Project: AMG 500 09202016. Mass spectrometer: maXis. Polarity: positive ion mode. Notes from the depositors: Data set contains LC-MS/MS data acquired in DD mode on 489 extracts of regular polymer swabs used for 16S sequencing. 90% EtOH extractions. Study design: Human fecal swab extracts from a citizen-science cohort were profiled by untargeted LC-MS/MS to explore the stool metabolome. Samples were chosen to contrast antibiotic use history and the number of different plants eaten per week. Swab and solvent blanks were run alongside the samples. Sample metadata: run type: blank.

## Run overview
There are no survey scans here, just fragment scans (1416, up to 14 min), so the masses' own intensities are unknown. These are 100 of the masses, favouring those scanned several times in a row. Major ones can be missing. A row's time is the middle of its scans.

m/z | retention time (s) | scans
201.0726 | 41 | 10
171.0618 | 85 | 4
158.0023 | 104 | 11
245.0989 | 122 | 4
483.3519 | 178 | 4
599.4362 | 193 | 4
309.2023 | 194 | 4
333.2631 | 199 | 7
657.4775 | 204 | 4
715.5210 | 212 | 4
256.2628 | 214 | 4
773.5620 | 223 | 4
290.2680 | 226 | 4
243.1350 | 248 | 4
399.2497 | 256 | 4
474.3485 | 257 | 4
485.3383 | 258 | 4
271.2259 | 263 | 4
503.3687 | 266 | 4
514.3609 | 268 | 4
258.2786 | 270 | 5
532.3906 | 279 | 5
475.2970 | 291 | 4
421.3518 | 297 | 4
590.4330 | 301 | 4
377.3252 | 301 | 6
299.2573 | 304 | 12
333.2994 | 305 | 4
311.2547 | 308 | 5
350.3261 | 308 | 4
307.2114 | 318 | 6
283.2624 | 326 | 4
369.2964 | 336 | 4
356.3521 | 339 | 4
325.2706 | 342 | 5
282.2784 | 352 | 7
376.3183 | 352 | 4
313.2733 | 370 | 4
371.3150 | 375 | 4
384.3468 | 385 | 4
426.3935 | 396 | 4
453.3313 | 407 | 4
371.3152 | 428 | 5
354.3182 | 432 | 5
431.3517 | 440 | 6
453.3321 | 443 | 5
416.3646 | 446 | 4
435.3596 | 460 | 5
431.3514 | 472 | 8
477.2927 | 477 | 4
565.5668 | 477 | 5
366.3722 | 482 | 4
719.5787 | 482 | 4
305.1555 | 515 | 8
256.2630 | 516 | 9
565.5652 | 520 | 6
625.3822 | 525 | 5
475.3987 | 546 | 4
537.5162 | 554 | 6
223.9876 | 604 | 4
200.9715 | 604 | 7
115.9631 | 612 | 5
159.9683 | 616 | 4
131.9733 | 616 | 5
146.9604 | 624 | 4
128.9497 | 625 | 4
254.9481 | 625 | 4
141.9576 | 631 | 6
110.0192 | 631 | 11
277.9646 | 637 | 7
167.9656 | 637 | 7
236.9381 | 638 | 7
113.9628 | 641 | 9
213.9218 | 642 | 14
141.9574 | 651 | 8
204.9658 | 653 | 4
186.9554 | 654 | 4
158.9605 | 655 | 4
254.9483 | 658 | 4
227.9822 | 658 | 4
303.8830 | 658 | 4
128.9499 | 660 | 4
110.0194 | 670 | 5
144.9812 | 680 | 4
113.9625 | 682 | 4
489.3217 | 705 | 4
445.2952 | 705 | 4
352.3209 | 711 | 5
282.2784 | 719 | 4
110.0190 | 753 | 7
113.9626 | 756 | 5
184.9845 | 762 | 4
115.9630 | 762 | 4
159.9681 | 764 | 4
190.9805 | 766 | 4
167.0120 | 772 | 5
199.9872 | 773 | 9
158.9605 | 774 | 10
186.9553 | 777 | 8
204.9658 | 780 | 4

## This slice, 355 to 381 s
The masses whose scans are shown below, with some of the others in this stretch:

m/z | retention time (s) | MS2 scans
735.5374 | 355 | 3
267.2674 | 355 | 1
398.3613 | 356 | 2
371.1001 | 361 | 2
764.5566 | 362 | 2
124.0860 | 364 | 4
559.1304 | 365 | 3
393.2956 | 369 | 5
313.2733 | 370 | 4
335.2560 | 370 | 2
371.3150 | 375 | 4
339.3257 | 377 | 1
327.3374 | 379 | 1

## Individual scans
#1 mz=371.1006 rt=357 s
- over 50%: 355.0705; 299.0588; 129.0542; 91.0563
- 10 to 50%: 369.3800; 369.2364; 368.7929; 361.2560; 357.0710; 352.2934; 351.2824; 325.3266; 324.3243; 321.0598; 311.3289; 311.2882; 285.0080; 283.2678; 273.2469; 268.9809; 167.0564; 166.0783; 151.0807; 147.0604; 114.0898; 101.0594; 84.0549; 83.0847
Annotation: By mass alone: 84.0549 C3H6N3+, 83.0847 C6H11+. No confident formula. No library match.

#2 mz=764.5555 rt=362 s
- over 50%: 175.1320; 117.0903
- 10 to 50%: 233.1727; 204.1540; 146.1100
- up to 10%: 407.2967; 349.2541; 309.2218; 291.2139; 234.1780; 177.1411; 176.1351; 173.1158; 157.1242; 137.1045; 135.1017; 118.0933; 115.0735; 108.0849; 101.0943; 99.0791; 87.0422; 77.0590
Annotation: By mass alone: 135.1017 C6H15O3+, 77.0590 C3H9O2+. No confident formula. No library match.

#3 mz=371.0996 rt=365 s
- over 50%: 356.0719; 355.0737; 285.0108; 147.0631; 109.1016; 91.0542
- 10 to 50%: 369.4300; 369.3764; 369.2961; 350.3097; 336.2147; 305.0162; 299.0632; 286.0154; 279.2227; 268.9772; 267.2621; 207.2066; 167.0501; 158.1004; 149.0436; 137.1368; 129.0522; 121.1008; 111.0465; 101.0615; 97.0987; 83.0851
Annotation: By mass alone: 121.1008 C9H13+, 109.1016 C8H13+, 91.0542 C7H7+, 83.0851 C6H11+. No confident formula. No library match.

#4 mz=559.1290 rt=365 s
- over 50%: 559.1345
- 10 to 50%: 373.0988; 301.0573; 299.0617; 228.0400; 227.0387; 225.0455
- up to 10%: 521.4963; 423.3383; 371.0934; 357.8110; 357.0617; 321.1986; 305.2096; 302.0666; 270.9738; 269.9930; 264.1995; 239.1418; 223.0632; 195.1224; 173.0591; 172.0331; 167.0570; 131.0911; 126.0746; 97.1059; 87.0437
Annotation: By mass alone: 87.0437 C4H7O2+. No confident formula. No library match.

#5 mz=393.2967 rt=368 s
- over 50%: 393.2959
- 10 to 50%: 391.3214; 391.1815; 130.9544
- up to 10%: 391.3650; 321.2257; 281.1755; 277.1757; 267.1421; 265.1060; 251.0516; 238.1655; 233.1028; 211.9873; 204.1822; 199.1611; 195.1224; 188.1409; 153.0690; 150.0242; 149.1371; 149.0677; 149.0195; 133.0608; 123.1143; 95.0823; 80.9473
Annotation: Ion formula probably C22H42NaO4+. This spectrum alone may not be enough to confirm it.

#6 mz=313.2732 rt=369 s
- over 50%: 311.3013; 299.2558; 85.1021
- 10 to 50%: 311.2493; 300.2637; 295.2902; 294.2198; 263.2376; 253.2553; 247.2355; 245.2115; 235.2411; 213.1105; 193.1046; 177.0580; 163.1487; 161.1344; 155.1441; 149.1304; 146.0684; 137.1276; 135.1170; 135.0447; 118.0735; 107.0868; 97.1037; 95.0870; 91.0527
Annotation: Ion formula probably C19H37O3+.

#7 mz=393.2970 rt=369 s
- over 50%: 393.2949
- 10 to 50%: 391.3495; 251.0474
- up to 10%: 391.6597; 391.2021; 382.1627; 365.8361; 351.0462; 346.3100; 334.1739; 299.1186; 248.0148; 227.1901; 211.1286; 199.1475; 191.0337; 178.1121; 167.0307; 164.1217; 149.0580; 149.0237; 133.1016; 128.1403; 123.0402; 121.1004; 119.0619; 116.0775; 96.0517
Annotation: By mass alone: 133.1016 C10H13+, 121.1004 C9H13+. No confident formula. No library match.

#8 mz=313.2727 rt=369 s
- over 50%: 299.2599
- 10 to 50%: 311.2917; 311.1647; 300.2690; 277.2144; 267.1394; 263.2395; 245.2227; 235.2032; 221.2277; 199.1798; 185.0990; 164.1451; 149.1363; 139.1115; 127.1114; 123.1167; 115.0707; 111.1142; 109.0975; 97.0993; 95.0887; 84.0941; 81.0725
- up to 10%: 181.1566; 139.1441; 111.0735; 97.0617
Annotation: Ion formula probably C19H37O3+.

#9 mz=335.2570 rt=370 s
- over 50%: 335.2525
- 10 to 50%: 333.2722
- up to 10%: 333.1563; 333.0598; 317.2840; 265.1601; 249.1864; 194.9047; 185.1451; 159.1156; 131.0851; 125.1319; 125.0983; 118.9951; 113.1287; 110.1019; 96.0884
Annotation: By mass alone: 131.0851 C10H11+, 125.1319 C9H17+. No confident formula. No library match.

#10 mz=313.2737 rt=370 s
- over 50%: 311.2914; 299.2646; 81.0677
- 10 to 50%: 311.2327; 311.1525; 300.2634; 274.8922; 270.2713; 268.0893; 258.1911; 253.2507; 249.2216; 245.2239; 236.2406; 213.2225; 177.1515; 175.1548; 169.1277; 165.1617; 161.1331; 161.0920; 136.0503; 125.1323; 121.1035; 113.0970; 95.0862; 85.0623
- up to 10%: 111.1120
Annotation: Likely formula C19H36O3 ([M+H]+, ion C19H37O3+).

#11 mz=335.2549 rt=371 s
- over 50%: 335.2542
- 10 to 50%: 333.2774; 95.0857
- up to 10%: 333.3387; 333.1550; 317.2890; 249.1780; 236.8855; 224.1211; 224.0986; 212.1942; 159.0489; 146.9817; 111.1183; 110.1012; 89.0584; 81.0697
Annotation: Comes out with scan 10, and together they fit one molecule, C19H36O3, as [M+H]+ there and [M+Na]+ here. The ion is then C19H36NaO3+.

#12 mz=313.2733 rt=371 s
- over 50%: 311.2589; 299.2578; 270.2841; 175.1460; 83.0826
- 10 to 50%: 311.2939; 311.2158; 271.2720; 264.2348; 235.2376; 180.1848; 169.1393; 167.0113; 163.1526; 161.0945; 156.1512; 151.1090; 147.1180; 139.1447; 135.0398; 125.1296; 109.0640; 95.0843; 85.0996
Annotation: Ion formula probably C19H37O3+.

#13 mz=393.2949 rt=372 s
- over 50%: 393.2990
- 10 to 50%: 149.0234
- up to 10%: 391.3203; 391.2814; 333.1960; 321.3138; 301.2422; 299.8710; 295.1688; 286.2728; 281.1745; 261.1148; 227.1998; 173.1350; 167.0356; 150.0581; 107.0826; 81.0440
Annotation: Ion formula probably C22H42NaO4+. Another ion of the same compound would help confirm this.

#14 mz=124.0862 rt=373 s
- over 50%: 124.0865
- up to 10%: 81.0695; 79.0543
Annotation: Ion formula probably C6H10N3+. This scan alone may not settle the call.

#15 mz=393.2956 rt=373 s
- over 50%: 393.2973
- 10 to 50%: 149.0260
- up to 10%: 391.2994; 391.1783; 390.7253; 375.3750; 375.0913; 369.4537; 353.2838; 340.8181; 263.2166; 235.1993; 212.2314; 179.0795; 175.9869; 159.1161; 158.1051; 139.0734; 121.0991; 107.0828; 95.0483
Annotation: Ion formula probably C22H42NaO4+. Another ion of the same compound would help confirm this.

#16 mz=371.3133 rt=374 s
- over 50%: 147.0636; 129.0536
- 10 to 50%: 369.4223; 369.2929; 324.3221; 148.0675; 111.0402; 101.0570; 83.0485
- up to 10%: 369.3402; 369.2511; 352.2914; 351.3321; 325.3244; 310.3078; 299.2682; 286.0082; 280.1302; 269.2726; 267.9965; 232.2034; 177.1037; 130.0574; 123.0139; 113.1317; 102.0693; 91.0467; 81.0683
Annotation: Ion formula C22H43O4+; adduct and structure open. This scan alone may not settle the call. Much of the strong signal is not assigned to this ion.

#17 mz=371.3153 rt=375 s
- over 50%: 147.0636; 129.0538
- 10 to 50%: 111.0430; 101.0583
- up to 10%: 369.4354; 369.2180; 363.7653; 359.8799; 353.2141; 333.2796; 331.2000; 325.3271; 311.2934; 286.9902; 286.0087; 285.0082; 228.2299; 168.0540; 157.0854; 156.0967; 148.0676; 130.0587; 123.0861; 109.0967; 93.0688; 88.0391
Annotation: Likely Di(2-ethylhexyl) adipate, CCCCC(CC)COC(=O)CCCCC(=O)OCC(CC)CCCC (C22H42O4, [M+H]+). (p = 0.81). Class: Fatty Acyls. This scan alone may not settle the call.
Fragment ions: 311.2934 = C20H39O2+; 129.0538 = C6H9O3+; 111.0430 = C6H7O2+
Candidates for C22H42O4 [M+H]+, with the chance of each: Di(2-ethylhexyl) adipate, CCCCC(CC)COC(=O)CCCCC(=O)OCC(CC)CCCC, p=81%; none of these, p=19%

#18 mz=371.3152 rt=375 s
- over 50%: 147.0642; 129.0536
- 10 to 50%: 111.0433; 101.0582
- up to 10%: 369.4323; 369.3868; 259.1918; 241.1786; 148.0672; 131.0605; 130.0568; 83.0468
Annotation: Likely Di(2-ethylhexyl) adipate, CCCCC(CC)COC(=O)CCCCC(=O)OCC(CC)CCCC (C22H42O4, [M+H]+). (p = 0.84). Class: Fatty Acyls.
Fragment ions: 241.1786 = C14H25O3+ from *C(=O)CCCCC(=O)OCC(CC)CCCC; 147.0642 = C6H11O4+; 129.0536 = C6H9O3+; 111.0433 = C6H7O2+
Candidates for C22H42O4 [M+H]+, with the chance of each: Di(2-ethylhexyl) adipate, CCCCC(CC)COC(=O)CCCCC(=O)OCC(CC)CCCC, p=84%; none of these, p=16%

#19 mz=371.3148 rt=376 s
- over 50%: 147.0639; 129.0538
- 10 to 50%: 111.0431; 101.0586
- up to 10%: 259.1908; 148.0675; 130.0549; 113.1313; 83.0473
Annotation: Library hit: Di(2-ethylhexyl) adipate; C22H42O4; [M+H]+; CCCCC(CC)COC(=O)CCCCC(=O)OCC(CC)CCCC. (Fatty Acyls).
Fragment ions: 259.1908 = C14H27O4+ from *OC(=O)CCCCC(=O)OCC(CC)CCCC; 147.0639 = C6H11O4+; 129.0538 = C6H9O3+; 111.0431 = C6H7O2+; 101.0586 = C5H9O2+

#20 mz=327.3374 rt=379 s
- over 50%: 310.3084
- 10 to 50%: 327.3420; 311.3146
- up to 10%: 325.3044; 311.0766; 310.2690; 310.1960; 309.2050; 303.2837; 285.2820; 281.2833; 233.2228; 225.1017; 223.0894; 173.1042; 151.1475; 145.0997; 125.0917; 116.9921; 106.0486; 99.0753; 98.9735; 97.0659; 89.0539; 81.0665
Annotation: Likely formula C20H42N2O ([M+H]+, ion C20H43N2O+). (p = 0.90).
Fragment ions: 310.3084 = C20H40NO+
Candidates for C20H42N2O [M+H]+, with the chance of each: N-(2-aminoethyl)octadecanamide, CCCCCCCCCCCCCCCCCC(=O)NCCN, p=17%; none of these, p=83%

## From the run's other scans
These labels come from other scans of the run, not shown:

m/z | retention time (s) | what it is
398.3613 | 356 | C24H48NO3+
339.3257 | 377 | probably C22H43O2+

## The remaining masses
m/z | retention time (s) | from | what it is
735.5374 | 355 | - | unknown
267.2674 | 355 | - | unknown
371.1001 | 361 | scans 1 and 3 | unknown
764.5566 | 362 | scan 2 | unknown
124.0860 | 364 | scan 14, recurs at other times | tentatively C6H10N3+ (perhaps background, or a peak's tail)
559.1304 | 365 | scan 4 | unknown
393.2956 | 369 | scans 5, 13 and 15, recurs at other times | tentatively C22H42NaO4+ (perhaps background, or a peak's tail)
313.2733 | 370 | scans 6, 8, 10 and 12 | probably C19H36O3 [M+H]+
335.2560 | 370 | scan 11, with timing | probably [M+Na]+ of the molecule that gives 313.2733 (C19H36O3)
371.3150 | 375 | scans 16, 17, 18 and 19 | likely Di(2-ethylhexyl) adipate, C22H42O4 [M+H]+, usually a lab contaminant
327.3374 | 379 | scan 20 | probably C20H42N2O [M+H]+

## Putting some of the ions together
- At 370 s, 2 masses probably come from one molecule, C19H36O3: 313.2733 [M+H]+ and 335.2560 [M+Na]+.